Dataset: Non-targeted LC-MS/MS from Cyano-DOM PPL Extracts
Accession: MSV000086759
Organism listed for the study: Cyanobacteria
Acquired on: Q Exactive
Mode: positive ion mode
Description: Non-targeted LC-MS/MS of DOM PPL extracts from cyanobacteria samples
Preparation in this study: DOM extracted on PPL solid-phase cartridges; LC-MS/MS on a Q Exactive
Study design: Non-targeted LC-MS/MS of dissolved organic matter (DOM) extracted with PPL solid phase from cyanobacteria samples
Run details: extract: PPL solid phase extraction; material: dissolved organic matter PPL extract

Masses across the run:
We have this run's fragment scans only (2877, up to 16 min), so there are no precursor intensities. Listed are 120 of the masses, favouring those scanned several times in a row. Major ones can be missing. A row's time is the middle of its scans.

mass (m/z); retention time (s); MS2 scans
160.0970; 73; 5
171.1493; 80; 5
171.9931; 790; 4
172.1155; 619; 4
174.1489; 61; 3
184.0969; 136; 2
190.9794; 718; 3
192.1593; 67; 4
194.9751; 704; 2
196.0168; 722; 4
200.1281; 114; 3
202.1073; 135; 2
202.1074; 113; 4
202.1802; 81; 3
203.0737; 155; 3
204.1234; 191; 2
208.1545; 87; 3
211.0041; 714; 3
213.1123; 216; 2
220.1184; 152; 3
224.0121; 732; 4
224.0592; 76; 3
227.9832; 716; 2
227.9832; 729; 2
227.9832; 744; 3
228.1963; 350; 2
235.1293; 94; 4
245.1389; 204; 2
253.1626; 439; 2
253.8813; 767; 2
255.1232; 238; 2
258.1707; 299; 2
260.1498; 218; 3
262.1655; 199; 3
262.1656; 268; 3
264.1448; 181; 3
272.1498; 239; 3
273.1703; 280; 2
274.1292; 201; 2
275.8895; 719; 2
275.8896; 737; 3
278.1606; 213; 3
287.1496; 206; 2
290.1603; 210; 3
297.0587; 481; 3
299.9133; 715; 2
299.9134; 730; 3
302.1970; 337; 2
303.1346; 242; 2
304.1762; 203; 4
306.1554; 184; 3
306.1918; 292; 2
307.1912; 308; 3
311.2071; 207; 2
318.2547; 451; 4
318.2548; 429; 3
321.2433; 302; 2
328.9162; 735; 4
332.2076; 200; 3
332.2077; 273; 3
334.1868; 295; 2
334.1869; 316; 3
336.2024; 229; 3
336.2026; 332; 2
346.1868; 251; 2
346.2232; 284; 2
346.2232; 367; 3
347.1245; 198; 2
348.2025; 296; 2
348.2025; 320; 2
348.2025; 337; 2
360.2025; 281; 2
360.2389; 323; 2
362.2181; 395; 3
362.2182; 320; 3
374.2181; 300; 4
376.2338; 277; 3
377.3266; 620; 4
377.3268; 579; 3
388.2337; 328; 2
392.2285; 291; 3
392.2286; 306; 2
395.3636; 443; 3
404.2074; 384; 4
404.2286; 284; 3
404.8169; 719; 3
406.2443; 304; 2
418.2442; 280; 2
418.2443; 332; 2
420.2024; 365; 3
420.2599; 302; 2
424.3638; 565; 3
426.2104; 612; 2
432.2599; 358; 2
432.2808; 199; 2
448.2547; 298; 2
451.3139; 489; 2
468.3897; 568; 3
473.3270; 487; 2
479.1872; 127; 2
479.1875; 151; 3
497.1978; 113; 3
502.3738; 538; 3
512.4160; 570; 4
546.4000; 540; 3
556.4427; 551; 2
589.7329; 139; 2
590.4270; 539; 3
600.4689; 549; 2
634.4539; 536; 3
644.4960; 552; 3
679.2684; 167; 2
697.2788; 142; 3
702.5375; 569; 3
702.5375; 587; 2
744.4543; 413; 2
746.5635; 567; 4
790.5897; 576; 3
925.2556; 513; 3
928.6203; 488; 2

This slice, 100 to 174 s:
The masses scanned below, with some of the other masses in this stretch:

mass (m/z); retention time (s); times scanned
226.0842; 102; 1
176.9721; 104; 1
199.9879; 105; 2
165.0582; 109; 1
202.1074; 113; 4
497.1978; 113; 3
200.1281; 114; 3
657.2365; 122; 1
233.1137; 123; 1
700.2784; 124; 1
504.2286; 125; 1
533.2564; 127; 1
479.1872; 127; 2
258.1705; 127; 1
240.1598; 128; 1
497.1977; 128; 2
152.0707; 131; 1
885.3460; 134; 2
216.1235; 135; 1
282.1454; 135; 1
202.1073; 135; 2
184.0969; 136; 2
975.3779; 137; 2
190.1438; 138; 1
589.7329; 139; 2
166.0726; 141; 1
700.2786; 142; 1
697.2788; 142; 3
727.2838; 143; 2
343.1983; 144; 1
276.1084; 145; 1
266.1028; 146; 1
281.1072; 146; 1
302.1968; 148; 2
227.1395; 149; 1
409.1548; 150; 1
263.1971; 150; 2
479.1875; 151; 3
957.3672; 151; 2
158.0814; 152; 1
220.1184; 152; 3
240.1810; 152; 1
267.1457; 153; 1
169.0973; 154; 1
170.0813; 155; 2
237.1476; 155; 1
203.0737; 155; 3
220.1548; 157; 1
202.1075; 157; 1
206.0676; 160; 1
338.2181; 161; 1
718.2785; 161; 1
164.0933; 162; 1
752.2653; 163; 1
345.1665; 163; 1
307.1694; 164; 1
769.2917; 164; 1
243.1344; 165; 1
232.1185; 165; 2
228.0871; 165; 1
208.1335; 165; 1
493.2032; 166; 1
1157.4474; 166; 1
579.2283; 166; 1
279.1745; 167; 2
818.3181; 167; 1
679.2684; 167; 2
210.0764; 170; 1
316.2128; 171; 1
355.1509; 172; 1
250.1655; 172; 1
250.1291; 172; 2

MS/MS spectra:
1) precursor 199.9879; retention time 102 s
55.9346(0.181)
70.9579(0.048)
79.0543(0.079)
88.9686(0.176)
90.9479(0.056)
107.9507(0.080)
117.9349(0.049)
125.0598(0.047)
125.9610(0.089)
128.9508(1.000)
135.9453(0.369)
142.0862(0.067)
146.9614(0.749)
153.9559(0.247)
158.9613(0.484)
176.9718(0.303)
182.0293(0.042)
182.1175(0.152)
Reads as inorganic or metal-containing ion.

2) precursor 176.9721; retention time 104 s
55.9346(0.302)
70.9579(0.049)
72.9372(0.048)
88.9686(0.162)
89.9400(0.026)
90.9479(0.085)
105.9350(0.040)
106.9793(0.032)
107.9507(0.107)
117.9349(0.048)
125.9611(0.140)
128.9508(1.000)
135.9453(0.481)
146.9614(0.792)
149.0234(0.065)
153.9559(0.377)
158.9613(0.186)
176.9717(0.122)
Reads as inorganic or metal-containing ion.

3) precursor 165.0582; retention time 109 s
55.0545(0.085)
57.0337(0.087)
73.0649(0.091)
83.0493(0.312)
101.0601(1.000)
Best formula C6H12O3S as [M+H]+; not identified further.
Annotated peaks:
m/z 55.0545 C4H7+
m/z 57.0337 C3H5O+
m/z 73.0649 C4H9O+ (loss of C2H4O2S)
m/z 83.0493 C5H7O+
m/z 101.0601 C5H9O2+ (loss of CH4OS)

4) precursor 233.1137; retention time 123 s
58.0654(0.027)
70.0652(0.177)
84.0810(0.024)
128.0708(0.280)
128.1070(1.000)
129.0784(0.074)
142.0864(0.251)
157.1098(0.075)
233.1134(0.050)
Ion formula probably C9H17N2O5+.
Chance of each structure for C9H16N2O5 [M+H]+:
4-nitrooxybutyl (2S)-pyrrolidine-2-carboxylate, O=C(OCCCCO[N+](=O)[O-])C1CCCN1: 10%
something else: 90%
Annotated peaks:
m/z 70.0652 C4H8N+
m/z 128.0708 C6H10NO2+
m/z 128.1070 C7H14NO+
m/z 142.0864 C7H12NO2+ (loss of C2H5NO3)
m/z 233.1134 precursor

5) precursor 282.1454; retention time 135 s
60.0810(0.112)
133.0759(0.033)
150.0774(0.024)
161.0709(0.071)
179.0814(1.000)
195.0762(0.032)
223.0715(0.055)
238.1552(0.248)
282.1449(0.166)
Ion formula probably C13H20N3O4+.
Annotated peaks:
m/z 60.0810 C3H10N+
m/z 161.0709 C9H9N2O+
m/z 179.0814 C9H11N2O2+
m/z 223.0715 C10H11N2O4+ (loss of C3H9N)
m/z 238.1552 C12H20N3O2+ (loss of CO2)
m/z 282.1449 precursor

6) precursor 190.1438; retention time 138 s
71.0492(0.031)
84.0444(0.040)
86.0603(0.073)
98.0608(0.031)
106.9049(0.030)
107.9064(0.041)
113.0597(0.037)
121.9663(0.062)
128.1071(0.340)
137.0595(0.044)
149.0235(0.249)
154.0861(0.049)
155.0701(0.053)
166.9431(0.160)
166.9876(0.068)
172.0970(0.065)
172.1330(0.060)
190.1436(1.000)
Likely formula C9H19NO3 ([M+H]+, ion C9H20NO3+).

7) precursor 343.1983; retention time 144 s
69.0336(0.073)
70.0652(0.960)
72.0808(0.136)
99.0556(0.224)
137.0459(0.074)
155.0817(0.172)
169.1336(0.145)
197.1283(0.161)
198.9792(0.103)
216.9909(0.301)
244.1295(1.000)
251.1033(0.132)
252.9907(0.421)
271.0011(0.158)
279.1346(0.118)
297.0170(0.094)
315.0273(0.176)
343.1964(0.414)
Likely formula C15H26N4O5 ([M+H]+, ion C15H27N4O5+).
Chance of each structure for C15H26N4O5 [M+H]+:
Val-Pro-Gln, CC(C)C(N)C(=O)N1CCCC1C(=O)NC(CCC(N)=O)C(=O)O: 13%
CC(NC(=O)CNC(=O)C1CCCN1C(=O)C(N)C(C)C)C(=O)O (in silico): 5%
CC(NC(=O)C1CCCN1C(=O)C(N)C(C)C)C(=O)NCC(=O)O (in silico): 3%
something else: 79%
Annotated peaks:
m/z 69.0336 C4H5O+
m/z 70.0652 C4H8N+
m/z 72.0808 C4H10N+
m/z 99.0556 C4H7N2O+
m/z 137.0459 C5H5N4O+
m/z 155.0817 C7H11N2O2+
m/z 169.1336 C9H17N2O+
m/z 197.1283 C10H17N2O2+
m/z 244.1295 C10H18N3O4+ (loss of C5H9NO)
m/z 251.1033 C12H15N2O4+
m/z 279.1346 C14H19N2O4+
m/z 343.1964 precursor

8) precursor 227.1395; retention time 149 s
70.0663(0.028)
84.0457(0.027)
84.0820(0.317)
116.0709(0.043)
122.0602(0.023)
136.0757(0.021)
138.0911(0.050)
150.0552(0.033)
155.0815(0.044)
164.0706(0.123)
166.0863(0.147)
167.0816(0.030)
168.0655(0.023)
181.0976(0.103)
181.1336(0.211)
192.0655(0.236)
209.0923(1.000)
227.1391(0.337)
Likely formula C11H18N2O3 ([M+H]+, ion C11H19N2O3+).

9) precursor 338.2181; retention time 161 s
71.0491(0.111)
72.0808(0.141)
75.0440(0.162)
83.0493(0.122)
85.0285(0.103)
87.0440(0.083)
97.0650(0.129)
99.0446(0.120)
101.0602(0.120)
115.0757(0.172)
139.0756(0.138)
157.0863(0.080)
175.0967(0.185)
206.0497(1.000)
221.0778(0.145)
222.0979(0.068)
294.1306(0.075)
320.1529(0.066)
Likely formula C15H28O7 ([M+NH4]+, ion C15H32NO7+). This scan alone may not settle the call.
Annotated peaks:
m/z 71.0491 C4H7O+
m/z 75.0440 C3H7O2+
m/z 83.0493 C5H7O+
m/z 85.0285 C4H5O2+
m/z 87.0440 C4H7O2+
m/z 97.0650 C6H9O+
m/z 99.0446 C5H7O2+
m/z 101.0602 C5H9O2+
m/z 115.0757 C6H11O2+
m/z 139.0756 C8H11O2+
m/z 157.0863 C8H13O3+
m/z 175.0967 C8H15O4+
m/z 222.0979 C8H16NO6+

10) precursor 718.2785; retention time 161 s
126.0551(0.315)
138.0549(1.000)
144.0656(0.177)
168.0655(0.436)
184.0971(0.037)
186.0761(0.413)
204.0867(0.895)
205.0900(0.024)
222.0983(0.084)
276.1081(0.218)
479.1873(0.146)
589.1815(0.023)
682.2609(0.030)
Likely formula C28H47NO20 ([M+H]+, ion C28H48NO20+).
Annotated peaks:
m/z 126.0551 C6H8NO2+
m/z 138.0549 C7H8NO2+
m/z 144.0656 C6H10NO3+
m/z 168.0655 C8H10NO3+
m/z 186.0761 C8H12NO4+
m/z 204.0867 C8H14NO5+
m/z 222.0983 C8H16NO6+
m/z 276.1081 C11H18NO7+

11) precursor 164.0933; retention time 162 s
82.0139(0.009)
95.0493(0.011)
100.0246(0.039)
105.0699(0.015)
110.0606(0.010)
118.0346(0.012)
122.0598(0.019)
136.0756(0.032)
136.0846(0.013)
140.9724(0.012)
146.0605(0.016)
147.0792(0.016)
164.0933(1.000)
The ion is C7H10N5+. This scan alone may not settle the call.

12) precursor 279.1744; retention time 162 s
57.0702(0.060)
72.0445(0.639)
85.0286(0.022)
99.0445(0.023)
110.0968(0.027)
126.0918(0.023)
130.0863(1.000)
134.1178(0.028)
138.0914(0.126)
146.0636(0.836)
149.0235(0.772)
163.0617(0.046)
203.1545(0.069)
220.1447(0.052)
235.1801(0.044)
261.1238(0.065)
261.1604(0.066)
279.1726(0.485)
Ranked ion formulas (unconfirmed): C12H27N2O3S+, score 0.82. Top candidate: [M+H]+ of C12H26N2O3S. Assuming C12H27N2O3S+: peaks explained: 146.0636 C6H12NOS+, 138.0914 C8H12NO+, 130.0863 C6H12NO2+, 72.0445 C3H6NO+, 57.0702 C4H9+.

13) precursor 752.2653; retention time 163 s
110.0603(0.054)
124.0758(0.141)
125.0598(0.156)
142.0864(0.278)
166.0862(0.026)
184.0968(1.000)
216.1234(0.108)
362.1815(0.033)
Fragments with one fitting formula: 142.0864 C7H12NO2+, 125.0598 C7H9O2+, 124.0758 C7H10NO+, 110.0603 C6H8NO+. Ranked ion formulas (unconfirmed): C28H50NO20S+, score 0.49; C24H50NO25+, score 0.49.

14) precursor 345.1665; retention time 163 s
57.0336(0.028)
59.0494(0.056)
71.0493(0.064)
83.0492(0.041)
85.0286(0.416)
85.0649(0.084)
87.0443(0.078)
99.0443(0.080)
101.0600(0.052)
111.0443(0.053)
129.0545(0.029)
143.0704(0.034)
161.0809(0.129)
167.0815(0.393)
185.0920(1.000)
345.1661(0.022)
Ranked ion formulas (unconfirmed): C15H25N2O7+, score 0.68. Top candidate: [M+H]+ of C15H24N2O7. Assuming C15H25N2O7+: peaks explained: 185.0920 C8H13N2O3+, 167.0815 C8H11N2O2+, 161.0809 C7H13O4+, 111.0443 C6H7O2+, 101.0600 C5H9O2+, 99.0443 C5H7O2+, 87.0443 C4H7O2+, 85.0649 C5H9O+, 85.0286 C4H5O2+, 83.0492 C5H7O+, 71.0493 C4H7O+, 59.0494 C3H7O+.

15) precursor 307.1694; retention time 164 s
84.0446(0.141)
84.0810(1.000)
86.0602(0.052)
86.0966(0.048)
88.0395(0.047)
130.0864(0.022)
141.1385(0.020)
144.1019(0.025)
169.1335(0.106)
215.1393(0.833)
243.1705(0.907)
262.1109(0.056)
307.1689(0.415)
Ranked ion formulas (unconfirmed): C13H27N2O4S+, score 0.84. Top candidate: [M+H]+ of C13H26N2O4S. Assuming C13H27N2O4S+: assigned ions: 262.1109 C11H20NO4S+, 243.1705 C12H23N2O3+, 215.1393 C10H19N2O3+, 169.1335 C9H17N2O+, 88.0395 C3H6NO2+, 86.0966 C5H12N+, 86.0602 C4H8NO+, 84.0810 C5H10N+, 84.0446 C4H6NO+.

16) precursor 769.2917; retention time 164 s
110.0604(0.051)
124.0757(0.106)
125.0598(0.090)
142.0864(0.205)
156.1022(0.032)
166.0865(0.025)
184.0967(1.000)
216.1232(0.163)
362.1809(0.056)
Fragments with one fitting formula: 142.0864 C7H12NO2+, 125.0598 C7H9O2+, 124.0757 C7H10NO+, 110.0604 C6H8NO+.

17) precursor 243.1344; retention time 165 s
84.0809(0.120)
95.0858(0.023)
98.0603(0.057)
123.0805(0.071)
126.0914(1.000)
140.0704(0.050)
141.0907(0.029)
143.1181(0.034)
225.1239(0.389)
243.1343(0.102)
Likely formula C11H18N2O4 ([M+H]+, ion C11H19N2O4+).
Chance of each structure for C11H18N2O4 [M+H]+:
4-oxo-4-[3-(2-oxopyrrolidin-1-yl)propylamino]butanoic acid, O=C(O)CCC(=O)NCCCN1CCCC1=O (in silico): 21%
something else: 79%
Annotated peaks:
m/z 84.0809 C5H10N+
m/z 98.0603 C5H8NO+
m/z 123.0805 C8H11O+
m/z 126.0914 C7H12NO+
m/z 140.0704 C7H10NO2+
m/z 225.1239 C11H17N2O3+ (loss of H2O)
m/z 243.1343 precursor

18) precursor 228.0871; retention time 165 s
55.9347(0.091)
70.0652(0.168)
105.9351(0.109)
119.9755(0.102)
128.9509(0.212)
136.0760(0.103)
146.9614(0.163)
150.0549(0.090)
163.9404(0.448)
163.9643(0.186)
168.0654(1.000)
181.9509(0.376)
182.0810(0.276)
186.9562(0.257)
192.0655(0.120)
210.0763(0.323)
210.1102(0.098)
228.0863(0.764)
Likely formula C10H13NO5 ([M+H]+, ion C10H14NO5+). This scan alone may not settle the call.
Annotated peaks:
m/z 70.0652 C4H8N+
m/z 136.0760 C8H10NO+ (loss of C2H4O4)
m/z 150.0549 C8H8NO2+ (loss of C2H6O3)
m/z 168.0654 C8H10NO3+ (loss of C2H4O2)
m/z 182.0810 C9H12NO3+ (loss of CH2O2)
m/z 192.0655 C10H10NO3+ (loss of 2 H2O)
m/z 210.0763 C10H12NO4+ (loss of H2O)
m/z 228.0863 precursor

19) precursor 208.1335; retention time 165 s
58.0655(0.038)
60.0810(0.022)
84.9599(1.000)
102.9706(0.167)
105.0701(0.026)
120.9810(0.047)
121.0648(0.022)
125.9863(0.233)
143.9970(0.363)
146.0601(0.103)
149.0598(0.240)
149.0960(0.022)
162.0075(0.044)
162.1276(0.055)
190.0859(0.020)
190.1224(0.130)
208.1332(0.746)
The ion is C12H18NO2+. This scan alone may not settle the call. Much of the strong signal is not assigned to this ion.

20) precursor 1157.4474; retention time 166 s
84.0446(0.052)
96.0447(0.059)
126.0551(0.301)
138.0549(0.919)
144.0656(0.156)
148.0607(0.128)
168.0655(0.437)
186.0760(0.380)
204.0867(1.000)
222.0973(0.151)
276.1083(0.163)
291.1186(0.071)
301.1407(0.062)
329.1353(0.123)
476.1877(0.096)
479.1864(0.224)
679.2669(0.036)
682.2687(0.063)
Fragments with one fitting formula: 144.0656 C6H10NO3+, 126.0551 C6H8NO2+, 96.0447 C5H6NO+, 84.0446 C4H6NO+.

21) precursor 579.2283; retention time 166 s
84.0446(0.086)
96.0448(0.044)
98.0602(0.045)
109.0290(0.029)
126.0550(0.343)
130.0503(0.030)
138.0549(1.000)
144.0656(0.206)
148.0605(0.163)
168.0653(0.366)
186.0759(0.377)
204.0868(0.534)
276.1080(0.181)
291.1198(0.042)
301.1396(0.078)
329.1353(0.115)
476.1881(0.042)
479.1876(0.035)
Fragments with one fitting formula: 144.0656 C6H10NO3+, 126.0550 C6H8NO2+, 84.0446 C4H6NO+.

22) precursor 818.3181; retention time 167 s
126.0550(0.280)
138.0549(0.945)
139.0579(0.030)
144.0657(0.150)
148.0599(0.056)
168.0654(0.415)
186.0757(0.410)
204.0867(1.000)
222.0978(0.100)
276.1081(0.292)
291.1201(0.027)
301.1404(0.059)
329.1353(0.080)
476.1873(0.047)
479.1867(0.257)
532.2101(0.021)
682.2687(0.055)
Fragments with one fitting formula: 144.0657 C6H10NO3+, 126.0550 C6H8NO2+.

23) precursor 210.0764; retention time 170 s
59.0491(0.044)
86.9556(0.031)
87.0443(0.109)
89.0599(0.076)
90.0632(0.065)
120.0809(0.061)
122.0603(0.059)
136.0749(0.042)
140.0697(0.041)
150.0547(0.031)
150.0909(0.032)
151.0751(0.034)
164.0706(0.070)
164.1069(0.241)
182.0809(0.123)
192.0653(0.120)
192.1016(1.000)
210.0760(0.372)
The ion is C10H12NO4+.

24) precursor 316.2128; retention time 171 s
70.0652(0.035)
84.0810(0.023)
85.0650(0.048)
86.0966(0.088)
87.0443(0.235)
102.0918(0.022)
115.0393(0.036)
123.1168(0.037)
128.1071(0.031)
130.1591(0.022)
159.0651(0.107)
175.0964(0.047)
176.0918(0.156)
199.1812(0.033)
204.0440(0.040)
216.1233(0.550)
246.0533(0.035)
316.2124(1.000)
[M+H]+ of C16H29NO5; best candidate, uncertain: COC(=O)CCC(=O)OCCN1C(C)(C)CC(O)CC1(C)C.
Chance of each structure for C16H29NO5 [M+H]+:
COC(=O)CCC(=O)OCCN1C(C)(C)CC(O)CC1(C)C: 59%
C=C(CC(=O)OC)OOCCN1C(C)(C)CC(O)CC1(C)C: 6%
COC(=O)CCC(=O)OCCN1C(C)(C)CCC(O)C1(C)C: 3%
something else: 32%
Annotated peaks:
m/z 70.0652 C4H8N+
m/z 84.0810 C5H10N+
m/z 85.0650 C5H9O+
m/z 86.0966 C5H12N+
m/z 87.0443 C4H7O2+
m/z 115.0393 C5H7O3+
m/z 123.1168 C9H15+
m/z 128.1071 C7H14NO+
m/z 159.0651 C7H11O4+
m/z 175.0964 C8H15O4+
m/z 176.0918 C7H14NO4+
m/z 216.1233 C10H18NO4+
m/z 316.2124 precursor

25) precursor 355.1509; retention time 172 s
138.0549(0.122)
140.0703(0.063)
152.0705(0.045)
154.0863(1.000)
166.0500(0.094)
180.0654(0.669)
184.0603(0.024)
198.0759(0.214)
Likely formula C16H22N2O7 ([M+H]+, ion C16H23N2O7+). This scan alone may not settle the call.
Annotated peaks:
m/z 138.0549 C7H8NO2+
m/z 140.0703 C7H10NO2+
m/z 152.0705 C8H10NO2+
m/z 154.0863 C8H12NO2+
m/z 166.0500 C8H8NO3+
m/z 180.0654 C9H10NO3+
m/z 198.0759 C9H12NO4+

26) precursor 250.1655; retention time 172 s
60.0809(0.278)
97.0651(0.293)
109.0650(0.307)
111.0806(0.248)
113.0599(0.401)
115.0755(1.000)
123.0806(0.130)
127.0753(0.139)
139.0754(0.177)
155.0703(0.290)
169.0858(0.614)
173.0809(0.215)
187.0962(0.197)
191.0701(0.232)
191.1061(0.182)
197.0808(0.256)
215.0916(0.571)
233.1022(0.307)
Ion formula probably C11H24NO5+.
Annotated peaks:
m/z 97.0651 C6H9O+
m/z 109.0650 C7H9O+
m/z 111.0806 C7H11O+
m/z 113.0599 C6H9O2+
m/z 115.0755 C6H11O2+
m/z 123.0806 C8H11O+
m/z 127.0753 C7H11O2+
m/z 139.0754 C8H11O2+
m/z 155.0703 C8H11O3+
m/z 169.0858 C9H13O3+
m/z 173.0809 C8H13O4+
m/z 187.0962 C9H15O4+

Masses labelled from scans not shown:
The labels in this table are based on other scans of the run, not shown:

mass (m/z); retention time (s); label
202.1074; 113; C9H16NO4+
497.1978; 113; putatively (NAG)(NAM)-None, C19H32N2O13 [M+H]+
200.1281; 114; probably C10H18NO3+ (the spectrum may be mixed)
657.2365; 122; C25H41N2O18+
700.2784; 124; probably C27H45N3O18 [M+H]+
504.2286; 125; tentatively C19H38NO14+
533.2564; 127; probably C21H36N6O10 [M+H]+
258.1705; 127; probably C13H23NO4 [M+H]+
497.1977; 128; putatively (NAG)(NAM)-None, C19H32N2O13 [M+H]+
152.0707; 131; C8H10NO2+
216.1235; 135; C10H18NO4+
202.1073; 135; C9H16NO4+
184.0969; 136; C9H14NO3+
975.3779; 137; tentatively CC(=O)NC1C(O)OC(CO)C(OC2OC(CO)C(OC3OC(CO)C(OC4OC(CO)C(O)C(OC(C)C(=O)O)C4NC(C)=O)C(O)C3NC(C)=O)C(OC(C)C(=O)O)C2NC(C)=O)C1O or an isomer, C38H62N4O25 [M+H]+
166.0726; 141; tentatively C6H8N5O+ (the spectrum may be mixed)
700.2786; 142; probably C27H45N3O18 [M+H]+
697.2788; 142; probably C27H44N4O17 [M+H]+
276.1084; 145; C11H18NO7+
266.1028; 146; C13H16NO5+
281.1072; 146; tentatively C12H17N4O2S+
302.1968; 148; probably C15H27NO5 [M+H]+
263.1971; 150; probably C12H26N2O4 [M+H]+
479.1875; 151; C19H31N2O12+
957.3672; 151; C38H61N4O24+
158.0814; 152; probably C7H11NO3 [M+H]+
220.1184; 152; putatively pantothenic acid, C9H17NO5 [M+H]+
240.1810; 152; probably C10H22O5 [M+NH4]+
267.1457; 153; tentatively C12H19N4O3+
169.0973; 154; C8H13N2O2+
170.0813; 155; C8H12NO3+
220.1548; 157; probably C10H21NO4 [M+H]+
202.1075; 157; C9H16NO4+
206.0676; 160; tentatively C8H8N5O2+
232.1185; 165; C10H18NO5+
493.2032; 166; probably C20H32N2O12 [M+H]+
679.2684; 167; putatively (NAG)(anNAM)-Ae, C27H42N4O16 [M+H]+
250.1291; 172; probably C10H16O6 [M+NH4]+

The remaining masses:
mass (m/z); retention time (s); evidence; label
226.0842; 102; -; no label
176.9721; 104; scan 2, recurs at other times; probably an inorganic or metal-containing ion (perhaps background, or a peak's tail)
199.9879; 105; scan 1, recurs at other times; probably an inorganic or metal-containing ion (perhaps background, or a peak's tail)
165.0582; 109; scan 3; probably C6H12O3S [M+H]+
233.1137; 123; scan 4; tentatively C9H17N2O5+
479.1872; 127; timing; probably [M+H-H2O]+ of the molecule that gives 497.1977 (putatively (NAG)(NAM)-None)
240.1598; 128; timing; probably [M+H-H2O]+ of the molecule that gives 258.1705 (C13H23NO4)
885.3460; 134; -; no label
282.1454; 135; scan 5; tentatively C13H20N3O4+
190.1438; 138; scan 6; probably C9H19NO3 [M+H]+
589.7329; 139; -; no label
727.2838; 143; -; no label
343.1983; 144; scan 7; probably C15H26N4O5 [M+H]+
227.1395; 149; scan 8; probably C11H18N2O3 [M+H]+
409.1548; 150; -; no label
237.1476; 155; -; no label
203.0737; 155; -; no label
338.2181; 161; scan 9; probably C15H28O7 [M+NH4]+
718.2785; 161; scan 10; probably C28H47NO20 [M+H]+
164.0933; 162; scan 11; probably C7H10N5+
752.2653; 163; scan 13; no label
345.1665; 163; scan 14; no label
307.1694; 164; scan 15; no label
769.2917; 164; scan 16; no label
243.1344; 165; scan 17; probably C11H18N2O4 [M+H]+
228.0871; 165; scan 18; probably C10H13NO5 [M+H]+
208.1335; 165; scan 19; probably C12H18NO2+ (the spectrum may be mixed)
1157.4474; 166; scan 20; no label
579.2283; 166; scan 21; no label
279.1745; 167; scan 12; no label
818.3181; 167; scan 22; no label
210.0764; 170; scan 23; probably C10H12NO4+
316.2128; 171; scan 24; tentatively COC(=O)CCC(=O)OCCN1C(C)(C)CC(O)CC1(C)C, C16H29NO5 [M+H]+, usually a lab contaminant
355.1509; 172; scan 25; probably C16H22N2O7 [M+H]+
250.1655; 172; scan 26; tentatively C11H24NO5+

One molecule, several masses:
- At 127 s, 2 masses probably come from one molecule, C13H23NO4: 258.1705 [M+H]+ and 240.1598 [M+H-H2O]+.
- At 128 s, 2 masses probably come from one molecule, putatively (NAG)(NAM)-None (C19H32N2O13): 497.1977 [M+H]+ and 479.1872 [M+H-H2O]+.